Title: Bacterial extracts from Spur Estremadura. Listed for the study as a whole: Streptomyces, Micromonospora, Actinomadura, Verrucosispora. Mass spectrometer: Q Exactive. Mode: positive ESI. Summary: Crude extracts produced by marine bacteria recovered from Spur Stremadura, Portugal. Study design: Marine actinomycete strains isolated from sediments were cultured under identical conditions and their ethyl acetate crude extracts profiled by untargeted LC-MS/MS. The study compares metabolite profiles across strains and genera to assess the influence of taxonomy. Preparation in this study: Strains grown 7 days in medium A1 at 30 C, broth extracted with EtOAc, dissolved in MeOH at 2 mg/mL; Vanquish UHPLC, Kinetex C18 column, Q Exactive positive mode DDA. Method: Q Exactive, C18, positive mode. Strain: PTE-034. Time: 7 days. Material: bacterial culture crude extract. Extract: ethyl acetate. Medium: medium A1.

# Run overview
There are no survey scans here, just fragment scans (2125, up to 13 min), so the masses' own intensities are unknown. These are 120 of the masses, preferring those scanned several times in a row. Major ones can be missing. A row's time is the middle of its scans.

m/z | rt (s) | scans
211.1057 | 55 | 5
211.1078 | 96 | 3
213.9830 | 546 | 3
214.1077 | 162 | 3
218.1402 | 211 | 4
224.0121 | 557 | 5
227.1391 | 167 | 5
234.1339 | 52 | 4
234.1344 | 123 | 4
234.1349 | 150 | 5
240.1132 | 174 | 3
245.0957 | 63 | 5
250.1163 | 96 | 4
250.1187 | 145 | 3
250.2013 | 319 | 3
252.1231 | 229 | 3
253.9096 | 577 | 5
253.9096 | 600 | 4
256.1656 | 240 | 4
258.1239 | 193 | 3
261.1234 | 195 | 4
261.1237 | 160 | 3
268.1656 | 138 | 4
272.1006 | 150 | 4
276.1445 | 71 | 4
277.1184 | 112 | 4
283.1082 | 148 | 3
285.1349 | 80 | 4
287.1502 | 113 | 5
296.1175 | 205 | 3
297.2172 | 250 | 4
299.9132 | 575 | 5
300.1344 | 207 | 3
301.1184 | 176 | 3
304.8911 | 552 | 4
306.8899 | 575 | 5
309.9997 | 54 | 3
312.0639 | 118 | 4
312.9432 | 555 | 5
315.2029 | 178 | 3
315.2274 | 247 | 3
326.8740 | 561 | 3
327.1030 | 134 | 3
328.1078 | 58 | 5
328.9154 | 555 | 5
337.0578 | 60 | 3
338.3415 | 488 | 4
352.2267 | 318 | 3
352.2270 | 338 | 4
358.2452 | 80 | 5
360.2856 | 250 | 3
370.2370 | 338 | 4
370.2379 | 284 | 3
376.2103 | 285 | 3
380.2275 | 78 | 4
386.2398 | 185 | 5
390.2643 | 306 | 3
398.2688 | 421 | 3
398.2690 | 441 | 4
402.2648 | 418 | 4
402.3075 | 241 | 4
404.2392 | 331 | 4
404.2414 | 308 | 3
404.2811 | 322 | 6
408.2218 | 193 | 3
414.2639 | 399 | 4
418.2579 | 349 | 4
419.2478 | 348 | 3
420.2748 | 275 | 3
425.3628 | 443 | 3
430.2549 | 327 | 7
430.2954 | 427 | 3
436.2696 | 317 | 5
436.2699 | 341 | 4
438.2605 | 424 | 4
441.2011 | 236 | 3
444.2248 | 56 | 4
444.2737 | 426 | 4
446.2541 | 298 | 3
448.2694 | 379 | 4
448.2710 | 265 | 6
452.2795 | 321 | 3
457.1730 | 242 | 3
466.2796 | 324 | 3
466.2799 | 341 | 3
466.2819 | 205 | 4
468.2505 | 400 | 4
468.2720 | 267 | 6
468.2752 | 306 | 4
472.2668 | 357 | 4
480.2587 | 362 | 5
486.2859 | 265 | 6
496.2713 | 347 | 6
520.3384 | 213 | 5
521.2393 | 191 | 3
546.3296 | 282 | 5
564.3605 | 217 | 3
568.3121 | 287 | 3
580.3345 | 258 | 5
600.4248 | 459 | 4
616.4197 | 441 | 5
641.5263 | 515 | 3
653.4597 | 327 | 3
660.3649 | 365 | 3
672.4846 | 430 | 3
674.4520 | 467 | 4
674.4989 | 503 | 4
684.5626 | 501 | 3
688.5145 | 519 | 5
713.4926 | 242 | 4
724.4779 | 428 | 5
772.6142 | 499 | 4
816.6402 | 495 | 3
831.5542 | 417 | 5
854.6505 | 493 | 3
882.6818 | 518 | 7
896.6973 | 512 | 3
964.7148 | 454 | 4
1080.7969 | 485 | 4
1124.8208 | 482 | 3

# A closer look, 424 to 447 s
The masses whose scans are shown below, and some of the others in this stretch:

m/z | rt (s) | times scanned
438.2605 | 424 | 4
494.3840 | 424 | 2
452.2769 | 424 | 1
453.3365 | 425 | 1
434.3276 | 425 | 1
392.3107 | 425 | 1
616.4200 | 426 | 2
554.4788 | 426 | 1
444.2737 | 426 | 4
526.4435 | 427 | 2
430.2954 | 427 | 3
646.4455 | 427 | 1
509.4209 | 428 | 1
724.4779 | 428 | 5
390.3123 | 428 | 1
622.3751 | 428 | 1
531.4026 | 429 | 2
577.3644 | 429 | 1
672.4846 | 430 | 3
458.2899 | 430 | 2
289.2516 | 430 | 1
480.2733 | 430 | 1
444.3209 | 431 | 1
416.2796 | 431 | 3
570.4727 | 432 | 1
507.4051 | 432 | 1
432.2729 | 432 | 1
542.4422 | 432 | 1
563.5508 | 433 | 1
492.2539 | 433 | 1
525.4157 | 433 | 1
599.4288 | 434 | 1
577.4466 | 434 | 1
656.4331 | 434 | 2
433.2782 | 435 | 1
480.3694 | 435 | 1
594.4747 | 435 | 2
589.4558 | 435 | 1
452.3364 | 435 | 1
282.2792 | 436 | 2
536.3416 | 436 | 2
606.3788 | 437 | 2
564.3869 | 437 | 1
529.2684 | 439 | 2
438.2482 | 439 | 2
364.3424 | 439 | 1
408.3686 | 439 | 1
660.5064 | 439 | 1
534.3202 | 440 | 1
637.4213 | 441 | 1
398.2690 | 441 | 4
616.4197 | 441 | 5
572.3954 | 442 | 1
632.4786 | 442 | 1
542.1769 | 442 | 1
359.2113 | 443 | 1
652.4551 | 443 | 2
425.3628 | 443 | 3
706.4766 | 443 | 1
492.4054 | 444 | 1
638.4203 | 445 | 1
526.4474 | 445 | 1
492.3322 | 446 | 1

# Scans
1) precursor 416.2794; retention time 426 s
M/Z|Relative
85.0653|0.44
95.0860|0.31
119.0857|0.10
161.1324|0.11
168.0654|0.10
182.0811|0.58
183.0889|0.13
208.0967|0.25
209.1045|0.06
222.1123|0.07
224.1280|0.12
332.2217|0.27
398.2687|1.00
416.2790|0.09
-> Tentative: Piericidin-A1-CD (C25H37NO4, [M+H]+), CC=C(C)C(O)C(C)C=C(C)C=CCC(C)=CCc1[nH]c(OC)c(OC)c(=O)c1C, or a close isomer. Class: Lipids and lipid-like molecules > Prenol lipids.
Fragment ions:
119.0857 C9H11+
161.1324 C12H17+
168.0654 C8H10NO3+
182.0811 C9H12NO3+
208.0967 C11H14NO3+
222.1123 C12H16NO3+
224.1280 C12H18NO3+
332.2217 C20H30NO3+ (C5H8O lost)
398.2687 C25H36NO3+ (H2O lost)
416.2790 C25H38NO4+ (precursor)

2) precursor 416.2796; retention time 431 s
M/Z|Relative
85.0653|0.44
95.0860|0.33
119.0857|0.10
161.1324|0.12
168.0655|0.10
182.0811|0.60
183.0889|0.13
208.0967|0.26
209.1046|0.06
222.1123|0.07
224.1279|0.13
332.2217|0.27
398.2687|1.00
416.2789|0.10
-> Formula C25H37NO4, ion [M+H]+. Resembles Piericidin-A1-CD (CC=C(C)C(O)C(C)C=C(C)C=CCC(C)=CCc1[nH]c(OC)c(OC)c(=O)c1C) but not peak for peak; possibly an isomer. (Lipids and lipid-like molecules / Prenol lipids).
Fragment ions:
119.0857 C9H11+
161.1324 C12H17+
168.0655 C8H10NO3+
182.0811 C9H12NO3+
208.0967 C11H14NO3+
222.1123 C12H16NO3+
224.1279 C12H18NO3+
332.2217 C20H30NO3+ (C5H8O lost)
398.2687 C25H36NO3+ (H2O lost)
416.2789 C25H38NO4+ (precursor)

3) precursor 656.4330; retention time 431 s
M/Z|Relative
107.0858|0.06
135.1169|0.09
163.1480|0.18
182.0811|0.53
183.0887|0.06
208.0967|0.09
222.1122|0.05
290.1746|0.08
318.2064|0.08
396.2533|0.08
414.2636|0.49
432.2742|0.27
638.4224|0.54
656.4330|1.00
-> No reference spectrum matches. Tentative formulas, best first: C42H58NO5+, score 0.61. Assuming C42H58NO5+: fragments: 638.4224 C42H56NO4+, 432.2742 C25H38NO5+, 414.2636 C25H36NO4+, 396.2533 C25H34NO3+, 318.2064 C19H28NO3+, 290.1746 C17H24NO3+, 222.1122 C12H16NO3+, 208.0967 C11H14NO3+, 182.0811 C9H12NO3+, 163.1480 C12H19+, 135.1169 C10H15+, 107.0858 C8H11+. Neutral losses: H2O to 638.4224.

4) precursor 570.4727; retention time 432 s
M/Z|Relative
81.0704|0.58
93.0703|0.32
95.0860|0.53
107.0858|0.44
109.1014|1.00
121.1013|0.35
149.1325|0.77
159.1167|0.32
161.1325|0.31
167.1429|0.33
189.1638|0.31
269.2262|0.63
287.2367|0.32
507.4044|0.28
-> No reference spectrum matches. Tentative formulas, best first: C33H64NO6+, score 0.82. If right, neutral C33H60O6, [M+NH4]+. Assuming C33H64NO6+: assigned ions: 507.4044 C31H55O5+, 287.2367 C20H31O+, 269.2262 C20H29+, 189.1638 C14H21+, 167.1429 C11H19O+, 161.1325 C12H17+, 159.1167 C12H15+, 149.1325 C11H17+, 121.1013 C9H13+, 109.1014 C8H13+, 107.0858 C8H11+, 95.0860 C7H11+, 93.0703 C7H9+, 81.0704 C6H9+.

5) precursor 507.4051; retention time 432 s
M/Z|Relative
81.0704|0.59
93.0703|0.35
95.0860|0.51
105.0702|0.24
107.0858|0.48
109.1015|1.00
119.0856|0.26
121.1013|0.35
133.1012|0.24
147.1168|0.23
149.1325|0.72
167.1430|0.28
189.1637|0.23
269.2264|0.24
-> Ion formula probably C31H55O5+.
Fragment ions:
81.0704 C6H9+
93.0703 C7H9+
95.0860 C7H11+
105.0702 C8H9+
107.0858 C8H11+
109.1015 C8H13+
119.0856 C9H11+
121.1013 C9H13+
133.1012 C10H13+
147.1168 C11H15+
149.1325 C11H17+
167.1430 C11H19O+
189.1637 C14H21+
269.2264 C20H29+

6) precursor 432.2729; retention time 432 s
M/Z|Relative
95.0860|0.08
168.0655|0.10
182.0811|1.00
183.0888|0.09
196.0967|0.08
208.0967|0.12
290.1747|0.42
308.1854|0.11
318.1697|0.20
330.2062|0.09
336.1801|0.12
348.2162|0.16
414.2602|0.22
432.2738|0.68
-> Ion C25H38NO5+, likely [M+H]+ of C25H37NO5; structure open.
Fragment ions:
95.0860 C7H11+
168.0655 C8H10NO3+
182.0811 C9H12NO3+
196.0967 C10H14NO3+
208.0967 C11H14NO3+
290.1747 C17H24NO3+
308.1854 C17H26NO4+
318.1697 C18H24NO4+
330.2062 C20H28NO3+
336.1801 C18H26NO5+ (C7H12 lost)
348.2162 C20H30NO4+ (C5H8O lost)
432.2738 C25H38NO5+ (precursor)

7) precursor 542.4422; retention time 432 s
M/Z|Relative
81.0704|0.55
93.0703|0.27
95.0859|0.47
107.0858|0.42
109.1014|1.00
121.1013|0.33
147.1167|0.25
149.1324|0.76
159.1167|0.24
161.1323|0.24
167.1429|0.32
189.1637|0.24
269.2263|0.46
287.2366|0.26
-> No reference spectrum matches. Tentative formulas, best first: C31H60NO6+, score 0.83. Assuming C31H60NO6+: fragments: 287.2366 C20H31O+, 269.2263 C20H29+, 189.1637 C14H21+, 167.1429 C11H19O+, 161.1323 C12H17+, 159.1167 C12H15+, 149.1324 C11H17+, 147.1167 C11H15+, 121.1013 C9H13+, 109.1014 C8H13+, 107.0858 C8H11+, 95.0859 C7H11+, 93.0703 C7H9+, 81.0704 C6H9+.

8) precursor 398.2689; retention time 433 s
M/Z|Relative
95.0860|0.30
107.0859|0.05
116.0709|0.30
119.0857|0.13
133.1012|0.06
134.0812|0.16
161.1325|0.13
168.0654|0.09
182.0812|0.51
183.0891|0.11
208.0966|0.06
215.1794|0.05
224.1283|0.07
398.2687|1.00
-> [M+H-H2O]+ of C25H37NO4; probably Piericidin-A1-CD, CC=C(C)C(O)C(C)C=C(C)C=CCC(C)=CCc1[nH]c(OC)c(OC)c(=O)c1C or a near isomer. Likely class: Prenol lipids.
Candidates, with the chance of each:
Piericidin-A1-CD, CC=C(C)C(O)C(C)C=C(C)C=CCC(C)=CCc1[nH]c(OC)c(OC)c(=O)c1C as [M+H-H2O]+: 33%
CC=C(C)C(O)C(C)C=CC(C)=CCC(C)=CCc1[nH]c(OC)c(OC)c(=O)c1C as [M+H-H2O]+: 8%
COc1[nH]c(CC=C(C)CC=CC(C)=CC(C)C=C(C)C(C)O)c(C)c(=O)c1OC as [M+H-H2O]+: 7%
COc1[nH]c(CC=C(C)CC=CC(C)=CC(C)C=CC(C)OC)c(C)c(=O)c1OC as [M+H-H2O]+: 6%
CC=C(C)C=C(C)C=C(C)C=CCC(C)=CCc1[nH]c(OC)c(OC)c(=O)c1C as [M+H]+ (in silico): 3%
not listed: 43%
Fragment ions:
95.0860 C7H11+
107.0859 C8H11+
116.0709 C5H10NO2+
119.0857 C9H11+
133.1012 C10H13+
134.0812 C5H12NO3+
161.1325 C12H17+
168.0654 C8H10NO3+
182.0812 C9H12NO3+
183.0891 C9H13NO3+•
208.0966 C11H14NO3+
215.1794 C16H23+
224.1283 C12H18NO3+
398.2687 C25H36NO3+ (precursor)

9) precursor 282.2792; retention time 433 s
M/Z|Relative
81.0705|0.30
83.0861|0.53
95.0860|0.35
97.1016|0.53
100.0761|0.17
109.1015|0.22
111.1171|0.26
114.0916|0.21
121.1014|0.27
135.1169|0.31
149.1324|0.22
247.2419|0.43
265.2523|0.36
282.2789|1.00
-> Ion formula C18H36NO+; adduct and structure open. Likely class: Fatty Acyls.
Fragment ions:
81.0705 C6H9+
83.0861 C6H11+
95.0860 C7H11+
97.1016 C7H13+
100.0761 C5H10NO+
109.1015 C8H13+
111.1171 C8H15+
114.0916 C6H12NO+
121.1014 C9H13+
135.1169 C10H15+
149.1324 C11H17+
247.2419 C18H31+ (H2O + NH3 lost)
265.2523 C18H33O+ (NH3 lost)
282.2789 C18H36NO+ (precursor)

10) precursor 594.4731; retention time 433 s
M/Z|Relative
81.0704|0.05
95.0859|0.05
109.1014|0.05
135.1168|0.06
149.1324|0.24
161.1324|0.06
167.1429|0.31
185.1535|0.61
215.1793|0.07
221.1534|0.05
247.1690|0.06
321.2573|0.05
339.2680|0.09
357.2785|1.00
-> Ion C35H64NO6+, likely [M+NH4]+ of C35H60O6; structure open. Likely class: Steroids and steroid derivatives.
Fragment ions:
81.0704 C6H9+
95.0859 C7H11+
109.1014 C8H13+
135.1168 C10H15+
149.1324 C11H17+
161.1324 C12H17+
167.1429 C11H19O+
185.1535 C11H21O2+
215.1793 C16H23+
221.1534 C14H21O2+
247.1690 C16H23O2+
321.2573 C24H33+

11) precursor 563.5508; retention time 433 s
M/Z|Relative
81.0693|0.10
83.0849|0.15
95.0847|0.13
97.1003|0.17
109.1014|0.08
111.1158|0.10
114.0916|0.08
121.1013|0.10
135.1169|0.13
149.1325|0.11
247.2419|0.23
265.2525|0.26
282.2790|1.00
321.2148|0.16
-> Ion formula C36H71N2O2+; adduct and structure open. Likely class: Fatty Acyls.
Fragment ions:
81.0693 C6H9+
83.0849 C6H11+
95.0847 C7H11+
97.1003 C7H13+
109.1014 C8H13+
114.0916 C6H12NO+
121.1013 C9H13+
135.1169 C10H15+
149.1325 C11H17+
247.2419 C18H31+
265.2525 C18H33O+
282.2790 C18H36NO+

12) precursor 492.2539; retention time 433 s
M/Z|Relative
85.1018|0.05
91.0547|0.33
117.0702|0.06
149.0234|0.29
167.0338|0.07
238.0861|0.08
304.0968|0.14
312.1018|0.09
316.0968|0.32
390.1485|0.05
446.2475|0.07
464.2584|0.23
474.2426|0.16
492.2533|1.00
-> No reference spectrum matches. Tentative formulas, best first: C33H34NO3+, score 0.59; C25H38N3O5S+, score 0.21; C26H39NO6P+, score 0.16. Assuming C33H34NO3+: fragments: 474.2426 C33H32NO2+, 464.2584 C32H34NO2+, 446.2475 C32H32NO+, 390.1485 C27H20NO2+, 316.0968 C20H14NO3+, 312.1018 C21H14NO2+, 304.0968 C19H14NO3+, 238.0861 C15H12NO2+, 149.0234 C8H5O3+, 117.0702 C9H9+, 91.0547 C7H7+, 85.1018 C6H13+. Neutral losses: H2O to 474.2426, CO to 464.2584, CH2O2 to 446.2475.

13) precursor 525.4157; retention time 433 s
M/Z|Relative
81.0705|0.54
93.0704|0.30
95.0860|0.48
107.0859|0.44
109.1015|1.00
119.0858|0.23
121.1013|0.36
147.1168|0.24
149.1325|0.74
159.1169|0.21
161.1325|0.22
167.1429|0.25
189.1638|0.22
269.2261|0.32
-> Formula C31H56O6 ([M+H]+), rings plus double bonds: 4. No structure assigned.
Fragment ions:
81.0705 C6H9+
93.0704 C7H9+
95.0860 C7H11+
107.0859 C8H11+
109.1015 C8H13+
119.0858 C9H11+
121.1013 C9H13+
147.1168 C11H15+
149.1325 C11H17+
159.1169 C12H15+
161.1325 C12H17+
167.1429 C11H19O+
189.1638 C14H21+
269.2261 C20H29+

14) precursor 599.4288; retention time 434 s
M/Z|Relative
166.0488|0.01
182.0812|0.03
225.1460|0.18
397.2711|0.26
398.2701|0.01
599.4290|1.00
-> Elutes with scan 10, and the two masses fit one molecule, C35H60O6, as [M+NH4]+ there and [M+Na]+ here. So this ion is probably C35H60NaO6+.
Fragment ions:
225.1460 C11H22NaO3+
397.2711 C24H38NaO3+
599.4290 C35H60NaO6+ (precursor)

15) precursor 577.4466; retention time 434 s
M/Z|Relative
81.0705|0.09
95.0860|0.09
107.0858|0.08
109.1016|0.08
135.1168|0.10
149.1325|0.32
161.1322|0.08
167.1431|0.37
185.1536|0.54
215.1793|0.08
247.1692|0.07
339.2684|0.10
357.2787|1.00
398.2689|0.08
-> Comes out with scan 10, and together they fit one molecule, C35H60O6, as [M+NH4]+ there and [M+H]+ here. So this ion is probably C35H61O6+.
Fragment ions:
81.0705 C6H9+
95.0860 C7H11+
107.0858 C8H11+
109.1016 C8H13+
135.1168 C10H15+
149.1325 C11H17+
161.1322 C12H17+
167.1431 C11H19O+
185.1536 C11H21O2+
215.1793 C16H23+
247.1692 C16H23O2+
357.2787 C24H37O2+

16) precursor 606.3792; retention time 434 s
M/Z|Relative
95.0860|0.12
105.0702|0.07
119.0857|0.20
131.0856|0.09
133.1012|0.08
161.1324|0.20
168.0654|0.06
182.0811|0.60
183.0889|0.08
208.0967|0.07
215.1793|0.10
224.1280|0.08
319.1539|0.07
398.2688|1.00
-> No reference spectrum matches. Tentative formulas, best first: C37H52NO6+, score 0.22; C30H57NO9P+, score 0.11. Fragments with one fitting formula: 161.1324 C12H17+, 133.1012 C10H13+, 131.0856 C10H11+, 119.0857 C9H11+, 105.0702 C8H9+, 95.0860 C7H11+.

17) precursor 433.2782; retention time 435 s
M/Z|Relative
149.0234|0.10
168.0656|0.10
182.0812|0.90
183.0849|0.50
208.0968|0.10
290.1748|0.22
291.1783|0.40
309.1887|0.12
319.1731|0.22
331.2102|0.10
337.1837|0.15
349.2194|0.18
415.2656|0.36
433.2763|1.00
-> Ion formula C25H38NO5+; adduct and structure open. The selected precursor is its M+1 isotope peak.

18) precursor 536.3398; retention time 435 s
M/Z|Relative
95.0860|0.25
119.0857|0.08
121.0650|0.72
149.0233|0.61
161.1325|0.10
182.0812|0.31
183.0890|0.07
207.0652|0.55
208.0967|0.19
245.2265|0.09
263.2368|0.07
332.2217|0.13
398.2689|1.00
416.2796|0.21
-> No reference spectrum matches. Tentative formulas, best first: C30H50NO5S+, score 0.20; C33H46NO5+, score 0.12. Fragments with one fitting formula: 161.1325 C12H17+, 119.0857 C9H11+, 95.0860 C7H11+.

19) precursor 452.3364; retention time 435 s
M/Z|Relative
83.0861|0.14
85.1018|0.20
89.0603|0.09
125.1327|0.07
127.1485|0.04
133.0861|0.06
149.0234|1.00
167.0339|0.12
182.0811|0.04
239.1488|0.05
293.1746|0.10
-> Ion C26H46NO5+, likely [M+NH4]+ of C26H42O5; structure open.
Fragment ions:
83.0861 C6H11+
85.1018 C6H13+
125.1327 C9H17+
149.0234 C8H5O3+
167.0339 C8H7O4+
293.1746 C17H25O4+

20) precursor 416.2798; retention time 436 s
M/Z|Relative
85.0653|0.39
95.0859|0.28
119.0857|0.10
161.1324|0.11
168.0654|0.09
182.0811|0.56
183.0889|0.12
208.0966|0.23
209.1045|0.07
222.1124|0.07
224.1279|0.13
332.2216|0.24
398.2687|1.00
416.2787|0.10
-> Tentative: Piericidin-A1-CD (C25H37NO4, [M+H]+), CC=C(C)C(O)C(C)C=C(C)C=CCC(C)=CCc1[nH]c(OC)c(OC)c(=O)c1C, or a close isomer. Class: Lipids and lipid-like molecules > Prenol lipids.
Fragment ions:
119.0857 C9H11+
161.1324 C12H17+
168.0654 C8H10NO3+
182.0811 C9H12NO3+
208.0966 C11H14NO3+
222.1124 C12H16NO3+
224.1279 C12H18NO3+
332.2216 C20H30NO3+ (C5H8O lost)
398.2687 C25H36NO3+ (H2O lost)
416.2787 C25H38NO4+ (precursor)

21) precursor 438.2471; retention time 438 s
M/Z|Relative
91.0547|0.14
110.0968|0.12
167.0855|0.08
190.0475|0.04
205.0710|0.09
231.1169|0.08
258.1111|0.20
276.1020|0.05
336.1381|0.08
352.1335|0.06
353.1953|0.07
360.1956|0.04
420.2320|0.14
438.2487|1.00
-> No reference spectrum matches. No formula scored well. Fragments with one fitting formula: 110.0968 C7H12N+, 91.0547 C7H7+.

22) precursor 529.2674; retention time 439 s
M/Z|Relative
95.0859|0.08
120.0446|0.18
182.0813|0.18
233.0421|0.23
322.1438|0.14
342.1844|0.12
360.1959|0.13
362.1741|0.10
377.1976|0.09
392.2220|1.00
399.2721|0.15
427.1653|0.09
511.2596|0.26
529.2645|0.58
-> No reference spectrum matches. No formula scored well. Fragments with one fitting formula: 95.0859 C7H11+.

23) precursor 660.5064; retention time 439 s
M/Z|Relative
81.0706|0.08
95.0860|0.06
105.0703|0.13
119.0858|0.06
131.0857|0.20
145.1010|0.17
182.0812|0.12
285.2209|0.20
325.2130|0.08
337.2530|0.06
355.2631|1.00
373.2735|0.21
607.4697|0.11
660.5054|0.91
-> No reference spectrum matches. No formula scored well. Fragments with one fitting formula: 145.1010 C11H13+, 131.0857 C10H11+, 119.0858 C9H11+, 105.0703 C8H9+, 95.0860 C7H11+, 81.0706 C6H9+.

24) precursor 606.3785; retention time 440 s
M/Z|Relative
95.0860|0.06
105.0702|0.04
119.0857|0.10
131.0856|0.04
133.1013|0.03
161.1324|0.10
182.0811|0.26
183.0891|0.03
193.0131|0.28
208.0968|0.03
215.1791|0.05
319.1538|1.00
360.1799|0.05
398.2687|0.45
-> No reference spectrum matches. Tentative formulas, best first: C30H57NO9P+, score 0.26; C37H52NO6+, score 0.14. Fragments with one fitting formula: 161.1324 C12H17+, 119.0857 C9H11+, 95.0860 C7H11+.

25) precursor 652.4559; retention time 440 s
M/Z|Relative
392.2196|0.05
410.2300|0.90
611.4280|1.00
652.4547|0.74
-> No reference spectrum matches. Tentative formulas, best first: C33H67NO9P+, score 0.54. If right, neutral C33H66NO9P, [M+H]+. Assuming C33H67NO9P+: peaks explained: 611.4280 C31H64O9P+, 410.2300 C18H37NO7P+, 392.2196 C18H35NO6P+.

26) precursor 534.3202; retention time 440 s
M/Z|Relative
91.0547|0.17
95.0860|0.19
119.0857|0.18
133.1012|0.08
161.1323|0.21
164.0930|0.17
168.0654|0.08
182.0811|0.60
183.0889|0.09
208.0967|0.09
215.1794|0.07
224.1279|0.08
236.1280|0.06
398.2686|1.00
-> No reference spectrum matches. Tentative formulas, best first: C26H49NO8P+, score 0.38; C33H44NO5+, score 0.16. Fragments with one fitting formula: 161.1323 C12H17+, 133.1012 C10H13+, 119.0857 C9H11+, 95.0860 C7H11+, 91.0547 C7H7+.

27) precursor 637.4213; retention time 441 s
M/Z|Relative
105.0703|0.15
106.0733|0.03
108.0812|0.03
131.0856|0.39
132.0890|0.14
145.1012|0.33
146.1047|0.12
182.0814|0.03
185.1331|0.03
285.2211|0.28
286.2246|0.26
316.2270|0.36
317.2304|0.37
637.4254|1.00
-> Ion formula probably C38H57N2O6+.
Candidates for C38H56N2O6 [M+H]+, with the chance of each:
AgB+S1, CCC(C)CC1=CC(C)=CC=CC=CC(C)(O)C(OC2OCC(O)C(O)C2N)C=CC=CC(C)=CC=CC(C)=CCC(C)NC1=O: 15%
Silvalactam, COC1C(O)COC(OC2C=CC=CC(C)=CC=CC(C)=CCC(C)NC(=O)C(CC(C)C)=CC(C)=CC=CC=CC2(C)O)C1N: 11%
not listed: 74%
Fragment ions:
105.0703 C8H9+
108.0812 C7H10N+
131.0856 C10H11+
145.1012 C11H13+
182.0814 C9H12NO3+
185.1331 C14H17+
285.2211 C20H29O+
316.2270 C20H30NO2+
637.4254 C38H57N2O6+ (precursor)

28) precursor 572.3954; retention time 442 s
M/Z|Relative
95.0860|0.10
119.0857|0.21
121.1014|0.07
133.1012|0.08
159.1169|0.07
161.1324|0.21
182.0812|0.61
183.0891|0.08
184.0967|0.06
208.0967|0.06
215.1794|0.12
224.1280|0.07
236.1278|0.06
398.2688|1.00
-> Ion formula probably C34H54NO6+.
Fragment ions:
95.0860 C7H11+
119.0857 C9H11+
121.1014 C9H13+
133.1012 C10H13+
159.1169 C12H15+
161.1324 C12H17+
182.0812 C9H12NO3+
184.0967 C9H14NO3+
208.0967 C11H14NO3+
215.1794 C16H23+
224.1280 C12H18NO3+
236.1278 C13H18NO3+
398.2688 C25H36NO3+

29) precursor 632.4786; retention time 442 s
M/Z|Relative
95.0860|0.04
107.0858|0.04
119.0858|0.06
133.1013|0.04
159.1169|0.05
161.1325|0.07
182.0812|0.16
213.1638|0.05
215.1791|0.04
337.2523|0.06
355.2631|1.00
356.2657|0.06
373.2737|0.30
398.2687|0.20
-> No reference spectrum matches. No formula scored well. Fragments with one fitting formula: 161.1325 C12H17+, 119.0858 C9H11+.

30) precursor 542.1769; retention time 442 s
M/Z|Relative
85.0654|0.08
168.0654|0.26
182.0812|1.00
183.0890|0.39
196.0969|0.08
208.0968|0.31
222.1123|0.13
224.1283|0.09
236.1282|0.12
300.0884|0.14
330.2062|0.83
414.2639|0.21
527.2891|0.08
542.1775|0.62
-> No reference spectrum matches. No formula scored well. Fragments with one fitting formula: 85.0654 C5H9O+.

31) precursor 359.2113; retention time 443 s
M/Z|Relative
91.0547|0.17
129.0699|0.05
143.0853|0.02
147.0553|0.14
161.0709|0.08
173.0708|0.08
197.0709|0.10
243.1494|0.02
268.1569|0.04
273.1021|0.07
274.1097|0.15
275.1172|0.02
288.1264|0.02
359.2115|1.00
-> Ion C24H27N2O+, likely [M+H]+ of C24H26N2O; structure open.
Fragment ions:
91.0547 C7H7+
129.0699 C10H9+
143.0853 C11H11+
147.0553 C8H7N2O+
161.0709 C9H9N2O+
173.0708 C10H9N2O+
197.0709 C12H9N2O+
243.1494 C15H19N2O+
268.1569 C17H20N2O+•
273.1021 C18H13N2O+ (C6H14 lost)
274.1097 C18H14N2O+•
275.1172 C18H15N2O+ (C6H12 lost)
288.1264 C19H16N2O+•
359.2115 C24H27N2O+ (precursor)

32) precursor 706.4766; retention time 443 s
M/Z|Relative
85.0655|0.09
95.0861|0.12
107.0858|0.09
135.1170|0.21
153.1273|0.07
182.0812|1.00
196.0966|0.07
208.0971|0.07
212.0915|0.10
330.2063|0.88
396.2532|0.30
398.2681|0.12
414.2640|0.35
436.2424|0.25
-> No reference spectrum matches. Tentative formulas, best first: C36H68NO12+, score 0.57. If right, neutral C36H67NO12, [M+H]+. Assuming C36H68NO12+: peaks explained: 330.2063 C20H28NO3+, 212.0915 C10H14NO4+, 208.0971 C11H14NO3+, 196.0966 C10H14NO3+, 182.0812 C9H12NO3+, 153.1273 C10H17O+, 135.1170 C10H15+, 107.0858 C8H11+, 95.0861 C7H11+, 85.0655 C5H9O+.

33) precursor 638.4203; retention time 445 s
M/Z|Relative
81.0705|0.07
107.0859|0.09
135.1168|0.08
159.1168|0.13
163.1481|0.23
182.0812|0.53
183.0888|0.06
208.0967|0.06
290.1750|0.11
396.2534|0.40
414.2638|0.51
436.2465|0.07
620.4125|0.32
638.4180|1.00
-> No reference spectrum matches. Tentative formulas, best first: C42H56NO4+, score 0.59. If right, neutral C42H55NO4, [M+H]+. Assuming C42H56NO4+: peaks explained: 620.4125 C42H54NO3+, 436.2465 C27H34NO4+, 414.2638 C25H36NO4+, 396.2534 C25H34NO3+, 290.1750 C17H24NO3+, 208.0967 C11H14NO3+, 182.0812 C9H12NO3+, 163.1481 C12H19+, 159.1168 C12H15+, 135.1168 C10H15+, 107.0859 C8H11+, 81.0705 C6H9+. Neutral losses: H2O to 620.4125.

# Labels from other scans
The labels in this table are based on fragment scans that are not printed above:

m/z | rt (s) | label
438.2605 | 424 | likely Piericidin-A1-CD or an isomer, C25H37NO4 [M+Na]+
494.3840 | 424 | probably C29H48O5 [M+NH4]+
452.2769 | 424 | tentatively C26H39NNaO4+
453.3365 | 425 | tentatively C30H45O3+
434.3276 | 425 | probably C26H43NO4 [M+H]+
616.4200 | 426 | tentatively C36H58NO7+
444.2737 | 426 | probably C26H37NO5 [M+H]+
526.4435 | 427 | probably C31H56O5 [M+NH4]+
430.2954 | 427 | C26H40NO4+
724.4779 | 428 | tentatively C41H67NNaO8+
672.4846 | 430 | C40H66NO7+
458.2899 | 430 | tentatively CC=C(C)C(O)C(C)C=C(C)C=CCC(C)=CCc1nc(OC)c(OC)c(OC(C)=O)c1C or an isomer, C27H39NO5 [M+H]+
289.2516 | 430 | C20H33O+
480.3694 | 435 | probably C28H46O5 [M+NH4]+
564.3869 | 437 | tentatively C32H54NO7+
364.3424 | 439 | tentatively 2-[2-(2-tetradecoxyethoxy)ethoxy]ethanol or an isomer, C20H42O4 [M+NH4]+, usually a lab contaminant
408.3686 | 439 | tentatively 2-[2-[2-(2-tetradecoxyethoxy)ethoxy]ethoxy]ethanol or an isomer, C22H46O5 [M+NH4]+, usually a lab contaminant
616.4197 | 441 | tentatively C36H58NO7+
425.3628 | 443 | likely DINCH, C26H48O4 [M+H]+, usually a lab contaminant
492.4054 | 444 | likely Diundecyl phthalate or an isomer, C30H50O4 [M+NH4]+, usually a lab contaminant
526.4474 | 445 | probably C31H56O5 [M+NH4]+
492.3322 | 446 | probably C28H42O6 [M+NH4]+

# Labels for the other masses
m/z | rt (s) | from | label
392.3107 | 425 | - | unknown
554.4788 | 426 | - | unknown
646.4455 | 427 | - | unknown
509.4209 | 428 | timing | probably [M+H]+ of the molecule that gives 526.4435 (C31H56O5)
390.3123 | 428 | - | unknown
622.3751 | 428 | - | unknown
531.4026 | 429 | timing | probably [M+Na]+ of the molecule that gives 526.4435 (C31H56O5)
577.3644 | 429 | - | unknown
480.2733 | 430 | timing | probably [M+Na]+ of the molecule that gives 458.2899 (C27H39NO5)
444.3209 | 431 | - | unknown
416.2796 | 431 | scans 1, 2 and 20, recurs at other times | tentatively Piericidin-A1-CD or an isomer, C25H37NO4 [M+H]+ (perhaps background, or a peak's tail)
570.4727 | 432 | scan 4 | unknown
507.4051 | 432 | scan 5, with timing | probably [M+H-H2O]+ of the molecule that gives 525.4157 (C31H56O6)
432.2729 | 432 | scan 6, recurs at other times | probably C25H37NO5 [M+H]+ (perhaps background, or a peak's tail)
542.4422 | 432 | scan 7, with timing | probably [M+NH4]+ of the molecule that gives 525.4157 (C31H56O6)
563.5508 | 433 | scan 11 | C36H71N2O2+
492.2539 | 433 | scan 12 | unknown
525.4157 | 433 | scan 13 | probably C31H56O6 [M+H]+
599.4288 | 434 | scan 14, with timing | probably [M+Na]+ of the molecule that gives 594.4747 (C35H60O6)
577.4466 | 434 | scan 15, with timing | probably [M+H]+ of the molecule that gives 594.4747 (C35H60O6)
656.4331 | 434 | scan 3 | unknown
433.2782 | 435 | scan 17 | perhaps an isotope peak of C25H38NO5+
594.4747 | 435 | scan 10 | probably C35H60O6 [M+NH4]+
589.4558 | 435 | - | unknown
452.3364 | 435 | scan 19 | probably C26H42O5 [M+NH4]+
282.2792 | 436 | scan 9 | C18H36NO+
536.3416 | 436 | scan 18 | unknown
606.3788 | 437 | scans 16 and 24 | unknown
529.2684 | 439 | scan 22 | unknown
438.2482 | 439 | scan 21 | unknown
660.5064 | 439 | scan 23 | unknown
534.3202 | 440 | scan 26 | unknown
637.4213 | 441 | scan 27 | tentatively C38H57N2O6+
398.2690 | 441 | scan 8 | likely Piericidin-A1-CD or an isomer, C25H37NO4 [M+H-H2O]+
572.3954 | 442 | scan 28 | tentatively C34H54NO6+
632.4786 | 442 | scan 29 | unknown
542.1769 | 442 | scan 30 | unknown
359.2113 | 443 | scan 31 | probably C24H26N2O [M+H]+
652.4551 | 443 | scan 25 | unknown
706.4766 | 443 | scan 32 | unknown
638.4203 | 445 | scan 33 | unknown

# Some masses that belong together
- At 427 s, 3 masses probably come from one molecule, C31H56O5: 526.4435 [M+NH4]+, 509.4209 [M+H]+ and 531.4026 [M+Na]+.
- At 430 s, 2 masses probably come from one molecule, tentatively CC=C(C)C(O)C(C)C=C(C)C=CCC(C)=CCc1nc(OC)c(OC)c(OC(C)=O)c1C or an isomer (C27H39NO5): 458.2899 [M+H]+ and 480.2733 [M+Na]+.
- At 433 s, 3 masses probably come from one molecule, C31H56O6: 525.4157 [M+H]+, 542.4422 [M+NH4]+ and 507.4051 [M+H-H2O]+.
- At 435 s, 3 masses probably come from one molecule, C35H60O6: 594.4747 [M+NH4]+, 577.4466 [M+H]+ and 599.4288 [M+Na]+.